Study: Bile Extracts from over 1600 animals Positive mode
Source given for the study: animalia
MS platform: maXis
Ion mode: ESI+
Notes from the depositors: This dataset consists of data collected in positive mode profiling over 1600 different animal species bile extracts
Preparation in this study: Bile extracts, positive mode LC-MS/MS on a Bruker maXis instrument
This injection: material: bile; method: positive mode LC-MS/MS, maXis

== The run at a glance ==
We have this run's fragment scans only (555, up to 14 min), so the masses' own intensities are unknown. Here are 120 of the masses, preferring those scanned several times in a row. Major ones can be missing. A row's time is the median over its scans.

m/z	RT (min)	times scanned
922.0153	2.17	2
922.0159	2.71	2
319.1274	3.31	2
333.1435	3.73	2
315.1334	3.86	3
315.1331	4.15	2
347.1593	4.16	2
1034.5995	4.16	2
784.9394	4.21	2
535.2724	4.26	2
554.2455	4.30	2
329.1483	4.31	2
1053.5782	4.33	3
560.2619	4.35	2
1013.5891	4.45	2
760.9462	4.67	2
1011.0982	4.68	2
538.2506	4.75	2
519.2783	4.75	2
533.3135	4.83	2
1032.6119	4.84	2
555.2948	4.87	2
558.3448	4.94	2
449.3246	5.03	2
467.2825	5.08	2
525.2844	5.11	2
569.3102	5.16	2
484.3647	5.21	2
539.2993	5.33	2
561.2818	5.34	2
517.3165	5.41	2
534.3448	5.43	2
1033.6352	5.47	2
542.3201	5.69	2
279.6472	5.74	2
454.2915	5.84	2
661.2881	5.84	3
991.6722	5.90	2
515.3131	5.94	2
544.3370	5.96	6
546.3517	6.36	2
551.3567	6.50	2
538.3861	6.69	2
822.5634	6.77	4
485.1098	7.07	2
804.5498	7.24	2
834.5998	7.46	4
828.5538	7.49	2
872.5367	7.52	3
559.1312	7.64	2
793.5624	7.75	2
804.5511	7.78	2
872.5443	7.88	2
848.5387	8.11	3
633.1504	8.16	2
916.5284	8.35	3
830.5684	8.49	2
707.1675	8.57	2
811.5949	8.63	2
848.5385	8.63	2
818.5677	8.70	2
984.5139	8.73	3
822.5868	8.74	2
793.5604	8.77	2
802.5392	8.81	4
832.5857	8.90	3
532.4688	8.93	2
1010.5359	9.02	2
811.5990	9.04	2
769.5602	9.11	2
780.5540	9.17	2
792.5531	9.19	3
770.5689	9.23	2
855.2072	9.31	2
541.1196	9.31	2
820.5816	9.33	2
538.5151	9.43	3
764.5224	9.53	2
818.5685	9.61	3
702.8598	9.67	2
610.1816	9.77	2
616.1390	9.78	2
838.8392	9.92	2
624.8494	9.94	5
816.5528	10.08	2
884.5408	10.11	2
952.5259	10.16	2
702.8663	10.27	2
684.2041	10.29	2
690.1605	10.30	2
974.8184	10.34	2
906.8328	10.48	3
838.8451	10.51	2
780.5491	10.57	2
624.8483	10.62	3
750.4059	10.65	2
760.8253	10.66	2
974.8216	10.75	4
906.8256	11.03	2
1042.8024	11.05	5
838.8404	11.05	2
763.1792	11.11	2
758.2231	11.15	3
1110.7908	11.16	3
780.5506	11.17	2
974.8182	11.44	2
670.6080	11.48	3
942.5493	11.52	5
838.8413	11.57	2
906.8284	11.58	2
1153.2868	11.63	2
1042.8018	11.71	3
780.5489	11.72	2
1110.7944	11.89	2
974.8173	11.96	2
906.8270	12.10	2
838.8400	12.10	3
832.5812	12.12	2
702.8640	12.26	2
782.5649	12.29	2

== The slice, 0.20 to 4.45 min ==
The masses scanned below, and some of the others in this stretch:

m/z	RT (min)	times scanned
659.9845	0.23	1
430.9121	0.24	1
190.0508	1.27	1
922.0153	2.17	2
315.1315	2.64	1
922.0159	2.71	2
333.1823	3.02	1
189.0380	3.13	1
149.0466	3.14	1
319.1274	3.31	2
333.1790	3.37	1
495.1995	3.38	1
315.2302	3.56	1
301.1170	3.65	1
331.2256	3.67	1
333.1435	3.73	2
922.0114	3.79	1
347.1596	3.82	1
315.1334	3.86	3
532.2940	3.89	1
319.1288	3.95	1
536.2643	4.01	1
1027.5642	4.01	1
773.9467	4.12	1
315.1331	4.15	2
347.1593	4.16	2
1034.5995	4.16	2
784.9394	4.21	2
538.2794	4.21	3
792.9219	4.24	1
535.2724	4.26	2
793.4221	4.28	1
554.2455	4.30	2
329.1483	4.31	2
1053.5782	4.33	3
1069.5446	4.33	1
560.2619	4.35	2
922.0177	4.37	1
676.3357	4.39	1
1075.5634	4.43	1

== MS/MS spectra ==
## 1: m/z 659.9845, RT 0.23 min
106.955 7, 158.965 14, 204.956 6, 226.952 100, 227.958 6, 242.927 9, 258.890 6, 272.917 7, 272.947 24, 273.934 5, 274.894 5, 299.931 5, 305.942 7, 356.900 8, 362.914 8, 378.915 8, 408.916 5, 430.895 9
Likely inorganic or metal-containing ion. This scan alone may not settle the call.

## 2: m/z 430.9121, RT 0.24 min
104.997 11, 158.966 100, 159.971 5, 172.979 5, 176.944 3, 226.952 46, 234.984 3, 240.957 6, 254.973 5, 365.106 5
Likely salt cluster ion.

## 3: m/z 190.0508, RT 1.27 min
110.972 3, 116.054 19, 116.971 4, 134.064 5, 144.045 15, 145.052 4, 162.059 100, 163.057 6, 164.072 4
Ion C7H12NO3S+, likely [M+H]+ of C7H11NO3S; structure open. This scan alone may not settle the call.
Candidates for C7H11NO3S [M+H]+, with the chance of each:
- CC(NC1CCSC1=O)C(=O)O 0.09
- CC1(C)SCC(C(=O)O)N1C=O 0.08
- 3-[formyl(methyl)amino]thiolane-3-carboxylic acid, CN(C=O)C1(C(=O)O)CCSC1 0.04
- 3-formyl-5,5-dimethyl-1,3-thiazolidine-4-carboxylic acid, CC1(C)SCN(C=O)C1C(=O)O 0.03
- 6,6-dimethyl-5-oxothiomorpholine-3-carboxylic acid, CC1(C)SCC(C(=O)O)NC1=O 0.03
- other 0.73
Annotated peaks:
- 134.064 C5H12NOS+ (loss of C2O2)
- 162.059 C6H12NO2S+ (loss of CO)

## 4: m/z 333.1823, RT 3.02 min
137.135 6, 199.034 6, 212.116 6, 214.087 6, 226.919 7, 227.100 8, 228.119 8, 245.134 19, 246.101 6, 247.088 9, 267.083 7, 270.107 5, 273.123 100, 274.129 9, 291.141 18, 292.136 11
Ion formula probably C15H29N2O4S+. This ion alone may not settle the call. Some main peaks are unassigned, so the spectrum may be mixed.

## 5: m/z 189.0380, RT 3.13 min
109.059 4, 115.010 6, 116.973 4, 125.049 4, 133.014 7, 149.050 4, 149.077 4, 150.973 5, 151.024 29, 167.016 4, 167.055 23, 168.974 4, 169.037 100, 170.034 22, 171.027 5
Ion formula probably C5H10NaO6+. This ion alone may not settle the call. Some main peaks are unassigned, so the spectrum may be mixed.

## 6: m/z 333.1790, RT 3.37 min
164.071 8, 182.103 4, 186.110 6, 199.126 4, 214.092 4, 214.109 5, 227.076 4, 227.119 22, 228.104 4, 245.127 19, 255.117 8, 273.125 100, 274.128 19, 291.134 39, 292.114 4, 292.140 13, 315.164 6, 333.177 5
Ion C18H25N2O4+, likely [M+H]+ of C18H24N2O4; structure open.
Annotated peaks:
- 164.071 C9H10NO2+
- 214.109 C10H16NO4+
- 227.119 C14H15N2O+
- 245.127 C14H17N2O2+ (loss of C4H8O2)
- 273.125 C15H17N2O3+ (loss of C3H8O)
- 291.134 C15H19N2O4+ (loss of C3H6)
- 333.177 C18H25N2O4+ (precursor)

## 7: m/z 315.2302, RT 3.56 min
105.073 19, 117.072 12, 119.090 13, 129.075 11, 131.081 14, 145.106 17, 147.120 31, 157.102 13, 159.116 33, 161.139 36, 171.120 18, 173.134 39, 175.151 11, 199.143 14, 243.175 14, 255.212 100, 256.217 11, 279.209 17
Ion formula probably C21H31O2+. May be an in-source fragment.

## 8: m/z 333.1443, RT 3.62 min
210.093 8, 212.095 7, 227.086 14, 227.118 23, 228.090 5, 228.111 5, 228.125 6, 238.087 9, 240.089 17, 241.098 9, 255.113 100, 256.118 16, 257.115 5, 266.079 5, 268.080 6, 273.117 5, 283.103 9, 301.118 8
Ion C17H21N2O5+, likely [M+H]+ of C17H20N2O5; structure open.
Annotated peaks:
- 210.093 C14H12NO+
- 227.118 C14H15N2O+
- 238.087 C15H12NO2+
- 241.098 C14H13N2O2+ (loss of C3H8O3)
- 255.113 C15H15N2O2+ (loss of C2H6O3)
- 266.079 C16H12NO3+
- 301.118 C16H17N2O4+ (loss of CH4O)

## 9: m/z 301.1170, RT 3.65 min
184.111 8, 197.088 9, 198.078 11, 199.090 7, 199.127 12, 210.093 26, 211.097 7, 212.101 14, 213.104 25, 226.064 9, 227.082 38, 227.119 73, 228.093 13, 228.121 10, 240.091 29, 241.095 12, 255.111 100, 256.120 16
Ion C16H17N2O4+, likely [M+H]+ of C16H16N2O4; structure open.
Annotated peaks:
- 184.111 C13H14N+
- 227.082 C13H11N2O2+ (loss of C3H6O2)
- 227.119 C14H15N2O+ (loss of C2H2O3)
- 255.111 C15H15N2O2+ (loss of CH2O2)

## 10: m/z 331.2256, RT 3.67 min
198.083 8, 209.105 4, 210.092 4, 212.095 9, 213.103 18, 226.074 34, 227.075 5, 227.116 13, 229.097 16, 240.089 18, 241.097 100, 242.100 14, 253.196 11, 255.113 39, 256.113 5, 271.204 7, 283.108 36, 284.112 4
Ion formula C21H31O3+; adduct and structure open. This scan alone may not settle the call. Some main peaks are unassigned, so the spectrum may be mixed.

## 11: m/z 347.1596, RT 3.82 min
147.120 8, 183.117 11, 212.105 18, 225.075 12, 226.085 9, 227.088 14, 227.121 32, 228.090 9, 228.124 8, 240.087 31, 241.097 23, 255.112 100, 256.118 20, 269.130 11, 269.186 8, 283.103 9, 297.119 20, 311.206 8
Ion C18H23N2O5+, likely [M+H]+ of C18H22N2O5; structure open. This scan alone may not settle the call.
Annotated peaks:
- 183.117 C14H15+
- 212.105 C14H14NO+
- 225.075 C11H13O5+
- 226.085 C14H12NO2+
- 240.087 C11H14NO5+
- 241.097 C14H13N2O2+
- 255.112 C15H15N2O2+ (loss of C3H8O3)
- 269.130 C16H17N2O2+ (loss of C2H6O3)

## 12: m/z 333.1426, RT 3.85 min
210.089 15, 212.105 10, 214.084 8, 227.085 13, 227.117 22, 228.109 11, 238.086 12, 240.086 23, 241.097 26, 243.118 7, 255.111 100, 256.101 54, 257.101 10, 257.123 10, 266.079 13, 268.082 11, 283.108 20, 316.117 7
Ion formula probably C17H21N2O5+. This ion alone may not settle the call.
Annotated peaks:
- 212.105 C14H14NO+
- 214.084 C13H12NO2+
- 227.117 C14H15N2O+
- 238.086 C15H12NO2+
- 240.086 C11H14NO5+ (loss of C6H7N)
- 241.097 C14H13N2O2+ (loss of C3H8O3)
- 255.111 C15H15N2O2+ (loss of C2H6O3)
- 266.079 C16H12NO3+
- 283.108 C16H15N2O3+
- 316.117 C17H18NO5+ (loss of NH3)

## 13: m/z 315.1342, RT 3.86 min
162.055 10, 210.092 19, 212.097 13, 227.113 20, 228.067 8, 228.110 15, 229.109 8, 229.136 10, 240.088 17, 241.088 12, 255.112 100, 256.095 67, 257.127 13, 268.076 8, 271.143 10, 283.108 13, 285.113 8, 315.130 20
Ion C17H19N2O4+, likely [M+H]+ of C17H18N2O4; structure open.
Candidates for C17H18N2O4 [M+H]+, with the chance of each:
- DMCM, CCc1c(C(=O)OC)ncc2[nH]c3cc(OC)c(OC)cc3c12 0.11
- other 0.89
Annotated peaks:
- 162.055 C9H8NO2+
- 210.092 C14H12NO+
- 228.067 C13H10NO3+ (loss of C4H9NO)
- 255.112 C15H15N2O2+ (loss of C2H4O2)
- 256.095 C15H14NO3+ (loss of C2H5NO)
- 257.127 C15H17N2O2+ (loss of C2H2O2)
- 271.143 C16H19N2O2+ (loss of CO2)
- 283.108 C16H15N2O3+ (loss of CH4O)
- 315.130 C17H19N2O4+ (precursor)

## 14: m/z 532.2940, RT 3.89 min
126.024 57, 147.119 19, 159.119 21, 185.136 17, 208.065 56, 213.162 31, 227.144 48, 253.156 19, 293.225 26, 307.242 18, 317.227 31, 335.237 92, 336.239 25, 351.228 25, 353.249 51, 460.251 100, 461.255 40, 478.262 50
Tentatively CC(CCC(=O)NCCS(=O)(=O)O)C1CCC2C3C(O)CC4C(O)C(O)CCC4(C)C3CC(O)C12C or a related isomer (C26H45NO8S, [M+H]+). Class: Steroids and steroid derivatives.
Annotated peaks:
- 147.119 C8H19S+
- 159.119 C9H19S+
- 185.136 C11H21S+
- 213.162 C16H21+
- 460.251 C26H38NO4S+
- 478.262 C26H40NO5S+ (loss of 3 H2O)

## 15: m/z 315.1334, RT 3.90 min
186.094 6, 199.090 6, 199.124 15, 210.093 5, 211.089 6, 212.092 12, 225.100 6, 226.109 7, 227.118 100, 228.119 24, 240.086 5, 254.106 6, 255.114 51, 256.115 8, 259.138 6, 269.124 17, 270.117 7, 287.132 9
Ion C17H19N2O4+, likely [M+H]+ of C17H18N2O4; structure open.
Annotated peaks:
- 199.124 C13H15N2+
- 212.092 C10H14NO4+
- 226.109 C11H16NO4+ (loss of C6H3N)
- 227.118 C14H15N2O+ (loss of C3H4O3)
- 255.114 C15H15N2O2+ (loss of C2H4O2)

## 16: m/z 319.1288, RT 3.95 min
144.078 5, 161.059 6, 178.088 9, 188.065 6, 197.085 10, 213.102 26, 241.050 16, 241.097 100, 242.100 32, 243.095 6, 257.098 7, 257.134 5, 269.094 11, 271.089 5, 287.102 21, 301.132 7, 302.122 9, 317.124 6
Ion formula probably C16H19N2O5+. This ion alone may not settle the call.
Annotated peaks:
- 161.059 C10H9O2+
- 178.088 C10H12NO2+
- 213.102 C13H13N2O+
- 241.050 C14H9O4+
- 241.097 C14H13N2O2+ (loss of C2H6O3)
- 243.095 C10H15N2O5+ (loss of C6H4)
- 269.094 C15H13N2O3+
- 287.102 C15H15N2O4+ (loss of CH4O)

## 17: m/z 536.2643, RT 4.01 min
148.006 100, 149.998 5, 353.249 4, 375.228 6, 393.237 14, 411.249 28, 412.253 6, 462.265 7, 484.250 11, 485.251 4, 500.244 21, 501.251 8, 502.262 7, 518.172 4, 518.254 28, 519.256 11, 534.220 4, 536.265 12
Tentatively CC(CCC(=O)NCCS(=O)(=O)O)C1CCC2C3C(O)CC4CC(O)CCC4(C)C3CC(=O)C12C or a related isomer (C26H43NO7S, [M+Na]+). Class: Steroids and steroid derivatives.
Annotated peaks:
- 148.006 C4H6NO3S+
- 149.998 C5H5NNaOS+
- 411.249 C24H36NaO4+
- 462.265 C24H41NNaO4S+ (loss of C2H2O3)
- 518.254 C26H41NNaO6S+ (loss of H2O)
- 536.265 C26H43NNaO7S+ (precursor)

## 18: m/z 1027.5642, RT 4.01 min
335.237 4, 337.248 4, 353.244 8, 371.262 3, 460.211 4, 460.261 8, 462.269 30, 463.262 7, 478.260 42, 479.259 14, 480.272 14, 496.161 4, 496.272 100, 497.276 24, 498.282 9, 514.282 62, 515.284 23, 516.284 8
Comes out with scan 17, and the two masses fit one molecule, C26H43NO7S, as [M+Na]+ there and [2M+H]+ here. The ion is then C52H87N2O14S2+.
Annotated peaks:
- 337.248 C19H33N2O3+
- 460.261 C33H34NO+

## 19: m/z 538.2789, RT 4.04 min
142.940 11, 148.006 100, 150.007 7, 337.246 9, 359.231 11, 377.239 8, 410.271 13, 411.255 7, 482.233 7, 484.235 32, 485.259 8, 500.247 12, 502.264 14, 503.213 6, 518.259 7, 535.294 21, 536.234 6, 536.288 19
Ion C26H45NNaO7S+, likely [M+Na]+ of C26H45NO7S; structure open. Class: Steroids and steroid derivatives.
Candidates for C26H45NO7S [M+Na]+, with the chance of each:
- taurohyocholic acid, CC(CCC(=O)NCCS(=O)(=O)O)C1CCC2C3C(O)C(O)C4CC(O)CCC4(C)C3CCC12C 0.10
- CC(CCC(=O)NCCS(=O)(=O)O)C1CCC2C3(O)CCC4CC(O)CCC4(C)C3CC(O)C12C 0.04
- other 0.86
Annotated peaks:
- 142.940 C2NaO4S+
- 148.006 C4H6NO3S+
- 485.259 C25H41O7S+ (loss of CH4NNa)

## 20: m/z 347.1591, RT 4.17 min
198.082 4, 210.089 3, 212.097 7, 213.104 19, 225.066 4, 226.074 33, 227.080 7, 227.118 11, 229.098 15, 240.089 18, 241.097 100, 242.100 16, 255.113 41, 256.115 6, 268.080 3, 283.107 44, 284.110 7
Ion C18H23N2O5+, likely [M+H]+ of C18H22N2O5; structure open.
Annotated peaks:
- 213.104 C13H13N2O+
- 227.118 C14H15N2O+
- 229.098 C13H13N2O2+
- 241.097 C14H13N2O2+
- 255.113 C15H15N2O2+ (loss of C3H8O3)
- 283.107 C16H15N2O3+

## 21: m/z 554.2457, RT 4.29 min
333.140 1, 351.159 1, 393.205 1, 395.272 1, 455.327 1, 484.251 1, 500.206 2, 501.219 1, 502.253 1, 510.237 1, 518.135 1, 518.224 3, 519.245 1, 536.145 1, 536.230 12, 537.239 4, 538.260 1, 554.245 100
Ion formula probably C29H36N3O8+. This scan alone may not settle the call.

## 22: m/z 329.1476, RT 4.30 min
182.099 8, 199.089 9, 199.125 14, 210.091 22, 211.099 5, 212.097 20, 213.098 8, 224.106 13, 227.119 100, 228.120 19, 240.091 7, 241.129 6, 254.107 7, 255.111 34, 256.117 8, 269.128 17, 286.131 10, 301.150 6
Ion C18H21N2O4+, likely [M+H]+ of C18H20N2O4; structure open.
Candidates for C18H20N2O4 [M+H]+, with the chance of each:
- C=CC1=C(C)C(=O)NC1=Cc1[nH]c(C=O)c(CCC(=O)OC)c1C 0.16
- C=CC1=C(C)C(=Cc2[nH]c(C=O)c(CCC(=O)OC)c2C)NC1=O 0.08
- CCC1=C2CCc3c([nH]c(C=O)c3CCC(=O)OC)C=C2NC1=O 0.05
- other 0.71
Annotated peaks:
- 210.091 C14H12NO+
- 224.106 C15H14NO+
- 227.119 C14H15N2O+
- 255.111 C15H15N2O2+ (loss of C3H6O2)
- 269.128 C16H17N2O2+ (loss of C2H4O2)

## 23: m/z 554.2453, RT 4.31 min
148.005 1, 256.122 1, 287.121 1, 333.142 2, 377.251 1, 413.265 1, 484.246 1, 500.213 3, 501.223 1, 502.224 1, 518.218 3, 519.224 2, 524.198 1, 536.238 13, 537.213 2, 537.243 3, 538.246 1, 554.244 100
Ion formula probably C29H36N3O8+. This scan alone may not settle the call.
Annotated peaks:
- 287.121 C12H19N2O6+
- 484.246 C26H34N3O6+ (loss of C3H2O2)
- 501.223 C26H33N2O8+ (loss of C3H3N)
- 524.198 C27H30N3O8+ (loss of C2H6)
- 536.238 C29H34N3O7+ (loss of H2O)
- 554.244 C29H36N3O8+ (precursor)

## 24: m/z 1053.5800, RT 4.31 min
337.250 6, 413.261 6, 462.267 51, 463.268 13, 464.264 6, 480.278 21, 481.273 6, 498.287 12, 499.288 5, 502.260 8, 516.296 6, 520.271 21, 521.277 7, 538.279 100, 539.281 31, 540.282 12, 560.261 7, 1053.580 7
Ion formula C52H90N2NaO14S2+; adduct and structure open. Some main peaks are unassigned, so the spectrum may be mixed.

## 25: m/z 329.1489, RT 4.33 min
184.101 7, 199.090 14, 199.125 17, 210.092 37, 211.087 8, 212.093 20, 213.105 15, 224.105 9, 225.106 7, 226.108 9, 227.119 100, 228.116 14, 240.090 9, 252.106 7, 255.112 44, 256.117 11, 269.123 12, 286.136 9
Ion C18H21N2O4+, likely [M+H]+ of C18H20N2O4; structure open.
Candidates for C18H20N2O4 [M+H]+, with the chance of each:
- C=CC1=C(C)C(=O)NC1=Cc1[nH]c(C=O)c(CCC(=O)OC)c1C 0.16
- C=CC1=C(C)C(=Cc2[nH]c(C=O)c(CCC(=O)OC)c2C)NC1=O 0.08
- CCC1=C2CCc3c([nH]c(C=O)c3CCC(=O)OC)C=C2NC1=O 0.05
- other 0.71
Annotated peaks:
- 210.092 C14H12NO+
- 211.087 C13H11N2O+
- 212.093 C10H14NO4+
- 224.105 C15H14NO+
- 226.108 C11H16NO4+
- 227.119 C14H15N2O+
- 255.112 C15H15N2O2+ (loss of C3H6O2)

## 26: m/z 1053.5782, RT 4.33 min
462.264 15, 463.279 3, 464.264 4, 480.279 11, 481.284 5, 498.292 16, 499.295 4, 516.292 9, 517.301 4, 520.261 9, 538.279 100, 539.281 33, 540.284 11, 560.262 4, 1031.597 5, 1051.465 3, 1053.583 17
Ion formula C52H90N2NaO14S2+; adduct and structure open. Some main peaks are unassigned, so the spectrum may be mixed.

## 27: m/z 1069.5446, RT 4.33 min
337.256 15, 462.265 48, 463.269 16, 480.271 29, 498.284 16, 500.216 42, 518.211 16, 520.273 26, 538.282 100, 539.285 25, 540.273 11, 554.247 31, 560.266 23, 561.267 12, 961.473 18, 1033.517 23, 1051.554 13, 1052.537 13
Ion formula C52H90KN2O14S2+; adduct and structure open. This ion alone may not settle the call. Some main peaks are unassigned, so the spectrum may be mixed.

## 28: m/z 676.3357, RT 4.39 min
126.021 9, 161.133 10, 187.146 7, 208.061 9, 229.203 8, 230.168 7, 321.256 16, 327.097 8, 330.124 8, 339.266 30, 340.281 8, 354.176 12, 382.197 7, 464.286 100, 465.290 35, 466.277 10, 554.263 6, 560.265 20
Ion C32H54NO12S+, likely [M+H]+ of C32H53NO12S; structure open. Class: Steroids and steroid derivatives.
Annotated peaks:
- 126.021 C2H8NO3S+
- 161.133 C12H17+
- 187.146 C14H19+
- 208.061 C10H10NO4+
- 321.256 C24H33+
- 339.266 C24H35O+
- 340.281 C20H38NO3+
- 354.176 C14H28NO9+

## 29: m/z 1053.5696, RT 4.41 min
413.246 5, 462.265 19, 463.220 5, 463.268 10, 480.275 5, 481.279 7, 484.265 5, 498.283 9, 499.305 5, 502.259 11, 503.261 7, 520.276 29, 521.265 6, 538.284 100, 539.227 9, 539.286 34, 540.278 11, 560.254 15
Ion formula C52H90N2NaO14S2+; adduct and structure open. Some main peaks are unassigned, so the spectrum may be mixed.

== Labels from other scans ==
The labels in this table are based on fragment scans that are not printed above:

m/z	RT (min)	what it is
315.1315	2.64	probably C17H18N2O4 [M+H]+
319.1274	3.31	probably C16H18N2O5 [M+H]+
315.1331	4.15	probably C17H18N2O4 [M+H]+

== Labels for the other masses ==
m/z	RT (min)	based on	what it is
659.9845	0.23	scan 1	probably an inorganic or metal-containing ion
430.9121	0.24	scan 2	probably a salt cluster ion
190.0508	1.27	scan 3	probably C7H11NO3S [M+H]+
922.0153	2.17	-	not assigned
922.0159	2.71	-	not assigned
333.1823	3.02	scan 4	tentatively C15H29N2O4S+ (the spectrum may be mixed)
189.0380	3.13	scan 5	tentatively C5H10NaO6+ (the spectrum may be mixed)
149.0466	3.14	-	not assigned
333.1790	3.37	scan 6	probably C18H24N2O4 [M+H]+
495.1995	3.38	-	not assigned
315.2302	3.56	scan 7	tentatively C21H31O2+
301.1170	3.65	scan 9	probably C16H16N2O4 [M+H]+
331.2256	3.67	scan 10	probably C21H31O3+ (the spectrum may be mixed)
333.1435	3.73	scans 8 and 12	probably C17H20N2O5 [M+H]+
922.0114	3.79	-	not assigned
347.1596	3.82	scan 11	probably C18H22N2O5 [M+H]+
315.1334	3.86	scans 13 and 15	probably C17H18N2O4 [M+H]+
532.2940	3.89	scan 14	tentatively CC(CCC(=O)NCCS(=O)(=O)O)C1CCC2C3C(O)CC4C(O)C(O)CCC4(C)C3CC(O)C12C or an isomer, C26H45NO8S [M+H]+
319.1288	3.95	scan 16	tentatively C16H19N2O5+
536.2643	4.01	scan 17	tentatively CC(CCC(=O)NCCS(=O)(=O)O)C1CCC2C3C(O)CC4CC(O)CCC4(C)C3CC(=O)C12C or an isomer, C26H43NO7S [M+Na]+
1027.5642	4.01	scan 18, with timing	probably [2M+H]+ of the molecule that gives 536.2643 (C26H43NO7S)
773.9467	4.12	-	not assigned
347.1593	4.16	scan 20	probably C18H22N2O5 [M+H]+
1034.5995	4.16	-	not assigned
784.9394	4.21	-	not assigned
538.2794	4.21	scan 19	probably C26H45NO7S [M+Na]+
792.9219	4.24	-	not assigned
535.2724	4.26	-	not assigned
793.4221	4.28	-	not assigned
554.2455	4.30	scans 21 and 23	tentatively C29H36N3O8+
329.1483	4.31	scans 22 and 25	probably C18H20N2O4 [M+H]+
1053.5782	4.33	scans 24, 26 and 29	probably C52H90N2NaO14S2+ (the spectrum may be mixed)
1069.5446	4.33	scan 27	probably C52H90KN2O14S2+ (the spectrum may be mixed)
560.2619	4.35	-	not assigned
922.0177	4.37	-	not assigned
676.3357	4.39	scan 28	probably C32H53NO12S [M+H]+
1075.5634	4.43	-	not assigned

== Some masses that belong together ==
- At 4.01 min, 2 masses probably come from one molecule, tentatively CC(CCC(=O)NCCS(=O)(=O)O)C1CCC2C3C(O)CC4CC(O)CCC4(C)C3CC(=O)C12C or an isomer (C26H43NO7S): 536.2643 [M+Na]+ and 1027.5642 [2M+H]+.